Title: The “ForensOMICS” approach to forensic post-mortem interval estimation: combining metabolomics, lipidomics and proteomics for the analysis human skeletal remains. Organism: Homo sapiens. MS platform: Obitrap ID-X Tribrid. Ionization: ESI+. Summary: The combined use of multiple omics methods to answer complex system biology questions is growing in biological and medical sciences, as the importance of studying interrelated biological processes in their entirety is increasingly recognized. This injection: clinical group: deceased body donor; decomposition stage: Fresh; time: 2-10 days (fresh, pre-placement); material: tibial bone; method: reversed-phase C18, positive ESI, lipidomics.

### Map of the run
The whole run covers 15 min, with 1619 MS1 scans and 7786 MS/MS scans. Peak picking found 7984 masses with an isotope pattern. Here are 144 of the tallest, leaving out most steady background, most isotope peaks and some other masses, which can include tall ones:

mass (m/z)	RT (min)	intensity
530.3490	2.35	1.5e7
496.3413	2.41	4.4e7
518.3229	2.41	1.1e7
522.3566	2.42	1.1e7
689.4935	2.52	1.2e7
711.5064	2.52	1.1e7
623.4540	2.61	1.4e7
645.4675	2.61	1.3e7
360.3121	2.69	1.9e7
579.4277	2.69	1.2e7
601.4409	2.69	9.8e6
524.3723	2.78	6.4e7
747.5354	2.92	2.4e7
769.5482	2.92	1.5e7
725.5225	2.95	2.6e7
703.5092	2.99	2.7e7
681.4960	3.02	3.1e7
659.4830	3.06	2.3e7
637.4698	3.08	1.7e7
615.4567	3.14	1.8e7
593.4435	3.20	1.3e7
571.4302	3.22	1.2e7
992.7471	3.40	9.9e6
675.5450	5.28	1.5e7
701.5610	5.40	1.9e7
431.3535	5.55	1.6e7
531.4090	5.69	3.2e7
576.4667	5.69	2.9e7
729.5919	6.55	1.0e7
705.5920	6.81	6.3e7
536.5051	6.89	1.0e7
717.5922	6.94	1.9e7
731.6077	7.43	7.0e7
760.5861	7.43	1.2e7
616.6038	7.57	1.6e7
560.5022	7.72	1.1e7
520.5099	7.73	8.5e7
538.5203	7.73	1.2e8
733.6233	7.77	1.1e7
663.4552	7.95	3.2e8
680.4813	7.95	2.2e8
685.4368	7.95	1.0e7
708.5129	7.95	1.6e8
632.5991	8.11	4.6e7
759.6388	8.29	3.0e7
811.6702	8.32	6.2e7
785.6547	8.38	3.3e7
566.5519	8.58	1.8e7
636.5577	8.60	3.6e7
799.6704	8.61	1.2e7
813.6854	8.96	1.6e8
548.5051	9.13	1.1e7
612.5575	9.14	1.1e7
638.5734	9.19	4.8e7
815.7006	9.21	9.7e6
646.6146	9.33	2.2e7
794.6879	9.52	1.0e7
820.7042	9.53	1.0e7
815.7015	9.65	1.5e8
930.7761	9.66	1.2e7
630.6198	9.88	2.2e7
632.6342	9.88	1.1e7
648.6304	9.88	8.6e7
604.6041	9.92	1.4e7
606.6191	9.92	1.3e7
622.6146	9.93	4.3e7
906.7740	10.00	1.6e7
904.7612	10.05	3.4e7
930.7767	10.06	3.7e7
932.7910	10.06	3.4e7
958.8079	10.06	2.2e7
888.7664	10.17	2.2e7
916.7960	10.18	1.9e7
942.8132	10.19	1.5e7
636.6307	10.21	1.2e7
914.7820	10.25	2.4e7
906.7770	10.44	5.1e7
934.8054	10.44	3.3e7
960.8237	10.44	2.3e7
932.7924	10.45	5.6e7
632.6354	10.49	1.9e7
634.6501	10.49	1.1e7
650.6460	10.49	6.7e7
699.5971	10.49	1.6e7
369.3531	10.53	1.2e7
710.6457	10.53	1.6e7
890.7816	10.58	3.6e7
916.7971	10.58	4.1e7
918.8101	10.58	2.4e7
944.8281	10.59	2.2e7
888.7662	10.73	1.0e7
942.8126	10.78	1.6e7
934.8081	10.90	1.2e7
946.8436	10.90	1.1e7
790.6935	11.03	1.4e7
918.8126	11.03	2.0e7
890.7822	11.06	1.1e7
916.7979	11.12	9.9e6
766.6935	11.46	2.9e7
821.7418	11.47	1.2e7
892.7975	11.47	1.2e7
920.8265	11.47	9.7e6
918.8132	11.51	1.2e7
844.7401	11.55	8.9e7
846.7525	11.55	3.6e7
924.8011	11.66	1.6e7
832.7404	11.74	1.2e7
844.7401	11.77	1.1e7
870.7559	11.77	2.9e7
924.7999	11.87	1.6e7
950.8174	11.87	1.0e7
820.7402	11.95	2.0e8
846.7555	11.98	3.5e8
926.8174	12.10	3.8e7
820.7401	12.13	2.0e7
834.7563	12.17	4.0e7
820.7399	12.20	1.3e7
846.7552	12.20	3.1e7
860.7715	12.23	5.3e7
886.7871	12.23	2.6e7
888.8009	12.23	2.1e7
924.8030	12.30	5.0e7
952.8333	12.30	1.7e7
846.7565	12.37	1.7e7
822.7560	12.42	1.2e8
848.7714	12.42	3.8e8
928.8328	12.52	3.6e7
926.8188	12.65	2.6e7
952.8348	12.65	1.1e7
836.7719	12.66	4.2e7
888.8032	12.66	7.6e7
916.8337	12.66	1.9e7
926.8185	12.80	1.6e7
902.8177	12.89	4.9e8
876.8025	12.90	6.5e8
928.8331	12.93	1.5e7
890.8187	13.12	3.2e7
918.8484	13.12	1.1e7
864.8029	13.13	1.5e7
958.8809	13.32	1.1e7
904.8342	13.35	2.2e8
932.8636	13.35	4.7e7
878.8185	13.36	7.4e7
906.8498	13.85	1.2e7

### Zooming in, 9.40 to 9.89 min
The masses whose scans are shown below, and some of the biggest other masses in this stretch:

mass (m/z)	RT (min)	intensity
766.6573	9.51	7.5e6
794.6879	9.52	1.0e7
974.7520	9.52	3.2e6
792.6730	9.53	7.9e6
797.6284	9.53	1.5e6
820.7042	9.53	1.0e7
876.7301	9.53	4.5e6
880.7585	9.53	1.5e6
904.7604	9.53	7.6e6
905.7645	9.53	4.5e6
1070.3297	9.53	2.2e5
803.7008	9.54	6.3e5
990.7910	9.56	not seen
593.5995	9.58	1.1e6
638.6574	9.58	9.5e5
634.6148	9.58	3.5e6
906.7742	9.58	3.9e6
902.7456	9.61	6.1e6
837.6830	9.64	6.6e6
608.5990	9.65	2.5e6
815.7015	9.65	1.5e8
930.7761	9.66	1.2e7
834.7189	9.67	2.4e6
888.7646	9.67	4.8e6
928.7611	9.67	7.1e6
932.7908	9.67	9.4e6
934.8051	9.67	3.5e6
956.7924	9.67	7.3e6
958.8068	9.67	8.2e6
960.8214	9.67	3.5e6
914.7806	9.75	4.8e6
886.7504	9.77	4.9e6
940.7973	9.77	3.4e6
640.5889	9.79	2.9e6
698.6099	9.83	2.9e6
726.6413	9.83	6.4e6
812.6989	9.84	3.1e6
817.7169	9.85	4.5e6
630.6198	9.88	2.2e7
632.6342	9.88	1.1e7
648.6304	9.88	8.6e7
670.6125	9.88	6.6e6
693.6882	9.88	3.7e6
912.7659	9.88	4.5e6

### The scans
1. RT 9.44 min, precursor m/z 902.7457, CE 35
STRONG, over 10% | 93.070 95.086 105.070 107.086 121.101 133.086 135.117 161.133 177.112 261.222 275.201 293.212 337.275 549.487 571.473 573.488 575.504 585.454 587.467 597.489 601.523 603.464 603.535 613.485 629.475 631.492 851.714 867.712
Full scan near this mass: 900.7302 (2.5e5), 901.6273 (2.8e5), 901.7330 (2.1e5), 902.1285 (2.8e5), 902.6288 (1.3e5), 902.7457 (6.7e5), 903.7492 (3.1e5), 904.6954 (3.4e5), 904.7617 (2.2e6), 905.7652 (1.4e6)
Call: Likely formula C55H96O8 ([M+NH4]+, ion C55H100NO8+). Confidence 0.91. Likely class: Glycerolipids.
Annotated peaks:
  93.070 C7H9+
  95.086 C7H11+
  105.070 C8H9+
  107.086 C8H11+
  121.101 C9H13+
  135.117 C10H15+
  161.133 C12H17+
  261.222 C18H29O+
  275.201 C18H27O2+
  293.212 C18H29O3+
  337.275 C21H37O3+
  549.487 C35H65O4+
  571.473 C37H63O4+
  573.488 C37H65O4+
  575.504 C37H67O4+
  585.454 C37H61O5+
  587.467 C37H63O5+
  597.489 C39H65O4+
  603.464 C37H63O6+
  603.535 C39H71O4+
  613.485 C39H65O5+
  629.475 C39H65O6+
  631.492 C39H67O6+

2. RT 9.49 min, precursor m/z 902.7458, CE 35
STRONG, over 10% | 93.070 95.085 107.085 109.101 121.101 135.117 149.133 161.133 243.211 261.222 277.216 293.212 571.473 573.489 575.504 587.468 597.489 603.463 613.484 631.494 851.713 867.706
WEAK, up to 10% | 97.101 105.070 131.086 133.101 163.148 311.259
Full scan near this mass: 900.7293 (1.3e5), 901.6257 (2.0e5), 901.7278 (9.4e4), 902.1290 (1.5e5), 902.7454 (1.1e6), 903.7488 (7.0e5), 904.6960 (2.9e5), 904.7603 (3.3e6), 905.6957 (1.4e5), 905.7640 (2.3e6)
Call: Likely formula C55H96O8 ([M+NH4]+, ion C55H100NO8+). Confidence 0.95. Likely class: Glycerolipids.
Annotated peaks:
  93.070 C7H9+
  95.085 C7H11+
  97.101 C7H13+
  105.070 C8H9+
  107.085 C8H11+
  109.101 C8H13+
  121.101 C9H13+
  131.086 C10H11+
  135.117 C10H15+
  149.133 C11H17+
  161.133 C12H17+
  163.148 C12H19+
  243.211 C18H27+
  261.222 C18H29O+
  277.216 C18H29O2+
  293.212 C18H29O3+
  311.259 C19H35O3+
  571.473 C37H63O4+
  573.489 C37H65O4+
  575.504 C37H67O4+
  587.468 C37H63O5+
  597.489 C39H65O4+
  603.463 C37H63O6+
  613.484 C39H65O5+
  631.494 C39H67O6+
  867.706 C55H95O7+

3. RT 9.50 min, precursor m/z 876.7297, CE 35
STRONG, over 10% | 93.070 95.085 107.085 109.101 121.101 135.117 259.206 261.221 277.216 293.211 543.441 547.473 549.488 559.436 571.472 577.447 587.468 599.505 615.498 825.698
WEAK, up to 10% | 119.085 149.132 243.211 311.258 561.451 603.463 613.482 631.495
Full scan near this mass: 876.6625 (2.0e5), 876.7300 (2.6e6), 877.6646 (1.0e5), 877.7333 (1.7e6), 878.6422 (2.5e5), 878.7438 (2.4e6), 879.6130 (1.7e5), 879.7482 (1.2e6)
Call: Composition C53H98NO8+; not identified further. Confidence 0.93. Likely class: Glycerolipids.
Annotated peaks:
  93.070 C7H9+
  95.085 C7H11+
  107.085 C8H11+
  109.101 C8H13+
  119.085 C9H11+
  121.101 C9H13+
  135.117 C10H15+
  149.132 C11H17+
  243.211 C18H27+
  259.206 C18H27O+
  261.221 C18H29O+
  277.216 C18H29O2+
  293.211 C18H29O3+
  311.258 C19H35O3+
  543.441 C35H59O4+
  547.473 C35H63O4+
  549.488 C35H65O4+
  559.436 C35H59O5+
  561.451 C35H61O5+
  571.472 C37H63O4+
  577.447 C35H61O6+
  587.468 C37H63O5+
  599.505 C39H67O4+
  603.463 C37H63O6+
  615.498 C39H67O5+
  631.495 C39H67O6+

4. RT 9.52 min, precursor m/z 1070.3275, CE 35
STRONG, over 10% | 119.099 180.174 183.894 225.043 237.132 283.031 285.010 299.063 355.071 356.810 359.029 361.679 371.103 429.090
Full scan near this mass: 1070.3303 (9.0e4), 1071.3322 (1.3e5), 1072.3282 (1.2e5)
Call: Reads as siloxane background ion. Confidence 0.95.

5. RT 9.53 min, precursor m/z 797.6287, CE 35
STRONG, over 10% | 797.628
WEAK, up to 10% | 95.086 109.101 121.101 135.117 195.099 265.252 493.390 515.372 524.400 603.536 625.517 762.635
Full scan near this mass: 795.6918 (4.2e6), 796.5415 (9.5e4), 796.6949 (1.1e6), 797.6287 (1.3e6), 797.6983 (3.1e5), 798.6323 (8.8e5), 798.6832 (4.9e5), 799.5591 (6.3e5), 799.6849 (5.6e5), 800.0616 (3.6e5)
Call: Likely formula C48H86O7 ([M+Na]+, ion C48H86NaO7+). Confidence 0.91. Likely class: Glycerolipids.
Annotated peaks:
  95.086 C7H11+
  109.101 C8H13+
  121.101 C9H13+
  135.117 C10H15+
  195.099 C9H16NaO3+
  265.252 C18H33O+
  493.390 C30H53O5+
  603.536 C39H71O4+
  797.628 C48H86NaO7+ precursor

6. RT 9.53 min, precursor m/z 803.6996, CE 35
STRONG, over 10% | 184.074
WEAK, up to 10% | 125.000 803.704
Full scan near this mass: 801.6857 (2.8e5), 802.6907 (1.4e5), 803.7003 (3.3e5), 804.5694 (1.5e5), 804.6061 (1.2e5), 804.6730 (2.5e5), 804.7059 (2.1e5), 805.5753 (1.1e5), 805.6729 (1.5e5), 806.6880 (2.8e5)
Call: SM 41:0;O2, C46H95N2O6P, [M+H]+; sphingomyelin by its class-specific fragments.
Annotated peaks:
  125.000 C2H6O4P+
  184.074 C5H15NO4P+
  803.704 C46H96N2O6P+ precursor

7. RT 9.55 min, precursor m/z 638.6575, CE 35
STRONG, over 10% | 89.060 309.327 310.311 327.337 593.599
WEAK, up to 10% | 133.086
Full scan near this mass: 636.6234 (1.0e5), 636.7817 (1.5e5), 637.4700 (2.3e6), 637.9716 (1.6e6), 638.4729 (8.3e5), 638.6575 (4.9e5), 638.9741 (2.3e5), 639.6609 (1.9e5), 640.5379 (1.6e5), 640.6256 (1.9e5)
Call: Losses from the precursor: C2H7N to 593.599. Candidate ion formulas, none certain: C40H84N3O2+, score 0.55. Under C40H84N3O2+: peaks explained: 593.599 C38H77N2O2+, 327.337 C20H43N2O+, 310.311 C20H40NO+, 309.327 C20H41N2+. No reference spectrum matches. The spectrum may be mixed.

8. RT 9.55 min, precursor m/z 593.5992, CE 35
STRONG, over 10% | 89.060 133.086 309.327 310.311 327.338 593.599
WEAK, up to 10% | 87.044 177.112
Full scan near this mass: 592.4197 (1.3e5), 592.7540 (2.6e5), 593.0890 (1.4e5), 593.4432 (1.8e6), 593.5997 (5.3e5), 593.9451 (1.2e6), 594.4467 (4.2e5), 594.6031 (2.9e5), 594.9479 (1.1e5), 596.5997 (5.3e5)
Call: Tentatively CCCCCCCCCCCCCCCCCC(=O)NCCNC(=O)CCCCCCCCCCCCCCCCC or a related isomer (C38H76N2O2, [M+H]+). Confidence 0.64. Likely class: Fatty Acyls. The spectrum may be mixed.
Annotated peaks:
  87.044 C4H7O2+
  309.327 C20H41N2+
  310.311 C20H40NO+
  327.338 C20H43N2O+
  593.599 C38H77N2O2+ precursor

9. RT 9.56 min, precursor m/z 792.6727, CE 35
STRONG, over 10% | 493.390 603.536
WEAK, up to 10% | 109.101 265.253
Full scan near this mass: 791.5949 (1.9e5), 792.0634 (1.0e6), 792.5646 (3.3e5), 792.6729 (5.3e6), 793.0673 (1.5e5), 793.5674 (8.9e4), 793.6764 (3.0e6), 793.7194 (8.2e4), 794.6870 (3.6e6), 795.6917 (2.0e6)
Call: Elutes with scan 5, and together they fit one molecule, C48H86O7, as [M+Na]+ there and [M+NH4]+ here. The ion is then C48H90NO7+.
Annotated peaks:
  109.101 C8H13+
  265.253 C18H33O+
  493.390 C30H53O5+
  603.536 C39H71O4+

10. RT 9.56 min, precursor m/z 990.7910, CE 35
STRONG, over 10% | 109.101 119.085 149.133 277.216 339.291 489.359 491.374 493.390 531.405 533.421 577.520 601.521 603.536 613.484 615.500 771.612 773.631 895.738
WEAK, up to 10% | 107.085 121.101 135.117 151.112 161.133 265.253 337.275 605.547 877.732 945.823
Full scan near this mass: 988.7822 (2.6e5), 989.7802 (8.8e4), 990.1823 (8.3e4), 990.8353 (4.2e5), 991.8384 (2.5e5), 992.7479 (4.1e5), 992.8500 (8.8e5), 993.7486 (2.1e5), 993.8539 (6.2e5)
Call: Fragments with one fitting formula: 161.133 C12H17+, 151.112 C10H15O+, 149.133 C11H17+, 135.117 C10H15+, 121.101 C9H13+, 119.085 C9H11+, 109.101 C8H13+, 107.085 C8H11+. Formula: undetermined. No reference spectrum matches.

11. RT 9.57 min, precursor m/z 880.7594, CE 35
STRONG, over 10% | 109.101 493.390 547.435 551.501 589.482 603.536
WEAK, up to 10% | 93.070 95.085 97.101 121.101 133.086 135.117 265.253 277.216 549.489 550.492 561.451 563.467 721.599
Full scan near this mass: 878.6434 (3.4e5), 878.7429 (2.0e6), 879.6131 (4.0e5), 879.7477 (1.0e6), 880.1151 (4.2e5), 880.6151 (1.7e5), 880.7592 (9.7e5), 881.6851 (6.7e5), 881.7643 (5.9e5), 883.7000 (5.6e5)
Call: Ion formula probably C53H102NO8+. The call may need more than this one scan. Confidence 0.64.
Annotated peaks:
  93.070 C7H9+
  95.085 C7H11+
  97.101 C7H13+
  109.101 C8H13+
  121.101 C9H13+
  135.117 C10H15+
  265.253 C18H33O+
  277.216 C18H29O2+
  493.390 C30H53O5+
  549.489 C35H65O4+
  563.467 C35H63O5+
  603.536 C39H71O4+
  721.599 C44H81O7+

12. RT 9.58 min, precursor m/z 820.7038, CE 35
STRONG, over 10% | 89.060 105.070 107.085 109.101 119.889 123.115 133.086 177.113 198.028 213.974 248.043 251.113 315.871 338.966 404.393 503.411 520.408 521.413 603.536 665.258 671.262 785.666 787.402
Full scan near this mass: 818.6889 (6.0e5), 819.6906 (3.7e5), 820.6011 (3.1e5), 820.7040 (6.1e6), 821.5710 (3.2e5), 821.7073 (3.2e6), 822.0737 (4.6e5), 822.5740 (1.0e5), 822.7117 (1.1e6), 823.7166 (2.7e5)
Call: Ion formula probably C50H94NO7+.
Annotated peaks:
  105.070 C8H9+
  107.085 C8H11+
  109.101 C8H13+
  251.113 C10H19O7+
  503.411 C32H55O4+
  603.536 C39H71O4+
  785.666 C50H89O6+

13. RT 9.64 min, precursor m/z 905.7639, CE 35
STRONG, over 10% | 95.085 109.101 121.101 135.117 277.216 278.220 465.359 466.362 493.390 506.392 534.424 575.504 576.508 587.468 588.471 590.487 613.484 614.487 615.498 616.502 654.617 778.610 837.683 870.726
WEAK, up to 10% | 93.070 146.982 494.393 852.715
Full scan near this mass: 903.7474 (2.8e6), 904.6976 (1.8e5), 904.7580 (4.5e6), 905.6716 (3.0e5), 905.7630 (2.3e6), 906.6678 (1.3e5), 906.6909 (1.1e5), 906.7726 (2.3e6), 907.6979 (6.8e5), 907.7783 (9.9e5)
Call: Ion formula probably C55H102NO8+. What was isolated is the M+1 isotope of that ion.

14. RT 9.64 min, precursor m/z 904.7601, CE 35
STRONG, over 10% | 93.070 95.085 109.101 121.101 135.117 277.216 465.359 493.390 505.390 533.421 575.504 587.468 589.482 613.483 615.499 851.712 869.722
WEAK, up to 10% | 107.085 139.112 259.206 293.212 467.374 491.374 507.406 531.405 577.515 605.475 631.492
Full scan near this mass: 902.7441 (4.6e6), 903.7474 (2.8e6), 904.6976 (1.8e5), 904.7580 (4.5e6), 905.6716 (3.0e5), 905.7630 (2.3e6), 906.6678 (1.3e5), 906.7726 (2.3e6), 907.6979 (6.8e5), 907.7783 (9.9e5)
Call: Ion formula probably C55H102NO8+.
Annotated peaks:
  93.070 C7H9+
  95.085 C7H11+
  107.085 C8H11+
  109.101 C8H13+
  121.101 C9H13+
  135.117 C10H15+
  139.112 C9H15O+
  259.206 C18H27O+
  277.216 C18H29O2+
  293.212 C18H29O3+
  465.359 C28H49O5+
  467.374 C28H51O5+
  491.374 C30H51O5+
  493.390 C30H53O5+
  505.390 C31H53O5+
  507.406 C31H55O5+
  531.405 C33H55O5+
  533.421 C33H57O5+
  575.504 C37H67O4+
  587.468 C37H63O5+
  589.482 C37H65O5+
  615.499 C39H67O5+
  631.492 C39H67O6+
  851.712 C55H95O6+
  869.722 C55H97O7+

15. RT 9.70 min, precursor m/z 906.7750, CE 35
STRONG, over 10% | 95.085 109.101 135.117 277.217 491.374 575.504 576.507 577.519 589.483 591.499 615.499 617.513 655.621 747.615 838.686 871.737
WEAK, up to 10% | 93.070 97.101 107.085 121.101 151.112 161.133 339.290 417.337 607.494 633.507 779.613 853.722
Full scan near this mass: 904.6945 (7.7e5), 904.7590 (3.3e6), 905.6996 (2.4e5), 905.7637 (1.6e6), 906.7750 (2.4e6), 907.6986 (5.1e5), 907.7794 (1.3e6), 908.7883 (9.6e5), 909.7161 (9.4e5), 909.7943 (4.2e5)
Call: Ion formula probably C55H104NO8+.
Annotated peaks:
  93.070 C7H9+
  95.085 C7H11+
  97.101 C7H13+
  107.085 C8H11+
  109.101 C8H13+
  121.101 C9H13+
  135.117 C10H15+
  151.112 C10H15O+
  161.133 C12H17+
  277.217 C18H29O2+
  339.290 C21H39O3+
  417.337 C27H45O3+
  491.374 C30H51O5+
  575.504 C37H67O4+
  577.519 C37H69O4+
  589.483 C37H65O5+
  591.499 C37H67O5+
  607.494 C37H67O6+
  617.513 C39H69O5+
  633.507 C39H69O6+
  655.621 C41H83O5+
  747.615 C46H83O7+
  871.737 C55H99O7+

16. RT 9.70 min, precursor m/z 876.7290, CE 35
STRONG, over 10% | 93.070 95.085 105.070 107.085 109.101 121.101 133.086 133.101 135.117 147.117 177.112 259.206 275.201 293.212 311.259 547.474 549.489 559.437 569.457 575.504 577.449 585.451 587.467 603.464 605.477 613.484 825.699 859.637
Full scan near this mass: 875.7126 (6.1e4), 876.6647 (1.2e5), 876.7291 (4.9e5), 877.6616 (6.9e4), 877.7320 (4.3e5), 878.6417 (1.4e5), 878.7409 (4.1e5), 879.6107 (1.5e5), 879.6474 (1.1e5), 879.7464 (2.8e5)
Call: Ion formula probably C53H98NO8+.
Annotated peaks:
  93.070 C7H9+
  95.085 C7H11+
  105.070 C8H9+
  107.085 C8H11+
  109.101 C8H13+
  121.101 C9H13+
  135.117 C10H15+
  147.117 C11H15+
  259.206 C18H27O+
  275.201 C18H27O2+
  293.212 C18H29O3+
  311.259 C19H35O3+
  547.474 C35H63O4+
  549.489 C35H65O4+
  559.437 C35H59O5+
  575.504 C37H67O4+
  577.449 C35H61O6+
  587.467 C37H63O5+
  603.464 C37H63O6+
  605.477 C37H65O6+

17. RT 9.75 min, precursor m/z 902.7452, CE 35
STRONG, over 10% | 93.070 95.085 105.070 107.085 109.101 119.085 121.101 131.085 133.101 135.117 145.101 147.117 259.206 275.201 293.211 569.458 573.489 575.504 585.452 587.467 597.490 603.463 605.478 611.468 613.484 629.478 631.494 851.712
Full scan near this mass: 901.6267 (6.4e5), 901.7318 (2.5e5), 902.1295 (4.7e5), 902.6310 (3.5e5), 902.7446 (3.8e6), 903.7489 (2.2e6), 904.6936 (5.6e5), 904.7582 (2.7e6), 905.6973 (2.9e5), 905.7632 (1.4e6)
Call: Likely formula C55H96O8 ([M+NH4]+, ion C55H100NO8+). Confidence 0.93. Likely class: Glycerolipids.
Annotated peaks:
  93.070 C7H9+
  95.085 C7H11+
  105.070 C8H9+
  107.085 C8H11+
  109.101 C8H13+
  119.085 C9H11+
  121.101 C9H13+
  131.085 C10H11+
  135.117 C10H15+
  145.101 C11H13+
  147.117 C11H15+
  259.206 C18H27O+
  275.201 C18H27O2+
  293.211 C18H29O3+
  569.458 C37H61O4+
  573.489 C37H65O4+
  575.504 C37H67O4+
  585.452 C37H61O5+
  587.467 C37H63O5+
  597.490 C39H65O4+
  603.463 C37H63O6+
  605.478 C37H65O6+
  613.484 C39H65O5+
  629.478 C39H65O6+
  631.494 C39H67O6+

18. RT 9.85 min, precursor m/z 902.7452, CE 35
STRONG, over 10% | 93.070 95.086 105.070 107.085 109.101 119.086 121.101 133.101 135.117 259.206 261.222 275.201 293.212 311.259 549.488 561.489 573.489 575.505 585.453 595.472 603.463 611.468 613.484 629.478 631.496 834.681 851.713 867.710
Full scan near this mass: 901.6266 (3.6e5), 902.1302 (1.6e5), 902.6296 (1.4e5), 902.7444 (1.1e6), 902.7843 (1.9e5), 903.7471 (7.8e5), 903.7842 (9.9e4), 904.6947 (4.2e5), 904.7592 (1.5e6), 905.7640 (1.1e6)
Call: Composition C55H100NO8+; not identified further. Confidence 0.92. Likely class: Glycerolipids.
Annotated peaks:
  93.070 C7H9+
  95.086 C7H11+
  105.070 C8H9+
  107.085 C8H11+
  109.101 C8H13+
  119.086 C9H11+
  121.101 C9H13+
  135.117 C10H15+
  259.206 C18H27O+
  261.222 C18H29O+
  275.201 C18H27O2+
  293.212 C18H29O3+
  311.259 C19H35O3+
  549.488 C35H65O4+
  561.489 C36H65O4+
  573.489 C37H65O4+
  575.505 C37H67O4+
  585.453 C37H61O5+
  603.463 C37H63O6+
  613.484 C39H65O5+
  629.478 C39H65O6+
  631.496 C39H67O6+
  834.681 C50H92NO8+
  867.710 C55H95O7+

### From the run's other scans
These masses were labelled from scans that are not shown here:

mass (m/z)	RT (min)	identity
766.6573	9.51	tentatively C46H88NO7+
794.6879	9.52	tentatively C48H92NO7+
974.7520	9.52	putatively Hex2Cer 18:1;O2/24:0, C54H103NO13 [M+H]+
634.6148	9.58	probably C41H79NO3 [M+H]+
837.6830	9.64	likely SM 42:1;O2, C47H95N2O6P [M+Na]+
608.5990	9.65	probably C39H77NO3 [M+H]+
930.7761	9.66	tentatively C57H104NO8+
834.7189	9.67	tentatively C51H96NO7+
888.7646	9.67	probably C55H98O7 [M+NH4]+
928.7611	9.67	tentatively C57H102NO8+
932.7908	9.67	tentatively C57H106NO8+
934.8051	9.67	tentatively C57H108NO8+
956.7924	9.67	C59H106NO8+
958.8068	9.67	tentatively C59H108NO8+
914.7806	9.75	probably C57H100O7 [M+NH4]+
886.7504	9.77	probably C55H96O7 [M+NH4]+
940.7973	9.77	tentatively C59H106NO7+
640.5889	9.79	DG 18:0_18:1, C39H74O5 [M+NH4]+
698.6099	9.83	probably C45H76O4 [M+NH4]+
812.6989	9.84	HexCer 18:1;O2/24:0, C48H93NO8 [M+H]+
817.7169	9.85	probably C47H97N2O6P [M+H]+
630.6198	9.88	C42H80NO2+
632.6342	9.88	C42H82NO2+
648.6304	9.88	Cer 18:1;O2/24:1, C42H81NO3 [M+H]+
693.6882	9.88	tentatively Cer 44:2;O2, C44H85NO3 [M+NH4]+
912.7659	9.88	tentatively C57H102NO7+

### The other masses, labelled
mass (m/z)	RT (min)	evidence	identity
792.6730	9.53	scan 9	probably C48H86O7 [M+NH4]+
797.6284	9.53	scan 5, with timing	probably [M+Na]+ of the molecule that gives 792.6730 (C48H86O7)
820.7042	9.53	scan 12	tentatively C50H94NO7+
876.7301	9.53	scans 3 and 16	C53H98NO8+
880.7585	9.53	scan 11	tentatively C53H102NO8+
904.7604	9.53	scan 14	tentatively C55H102NO8+
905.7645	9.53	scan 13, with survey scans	probably an isotope peak of 904.7604
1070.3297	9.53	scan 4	probably a siloxane background ion
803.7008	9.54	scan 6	SM 41:0;O2, C46H95N2O6P [M+H]+
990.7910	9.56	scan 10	no label
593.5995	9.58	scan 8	tentatively CCCCCCCCCCCCCCCCCC(=O)NCCNC(=O)CCCCCCCCCCCCCCCCC or an isomer, C38H76N2O2 [M+H]+ (the spectrum may be mixed), usually a lab contaminant
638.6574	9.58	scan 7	no label
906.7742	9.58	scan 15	tentatively C55H104NO8+
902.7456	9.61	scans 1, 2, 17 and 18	probably C55H96O8 [M+NH4]+
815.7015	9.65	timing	probably [M+H]+ of the molecule that gives 837.6830 (likely SM 42:1;O2)
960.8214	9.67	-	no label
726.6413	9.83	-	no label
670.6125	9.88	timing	probably [M+Na]+ of the molecule that gives 648.6304 (Cer 18:1;O2/24:1)

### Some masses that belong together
- At 9.53 min, 2 masses probably come from one molecule, C48H86O7: 792.6730 [M+NH4]+ and 797.6284 [M+Na]+.
- At 9.64 min, 2 masses probably come from one molecule, likely SM 42:1;O2 (C47H95N2O6P): 837.6830 [M+Na]+ and 815.7015 [M+H]+.
- At 9.88 min, 2 masses probably come from one molecule, Cer 18:1;O2/24:1 (C42H81NO3): 648.6304 [M+H]+ and 670.6125 [M+Na]+.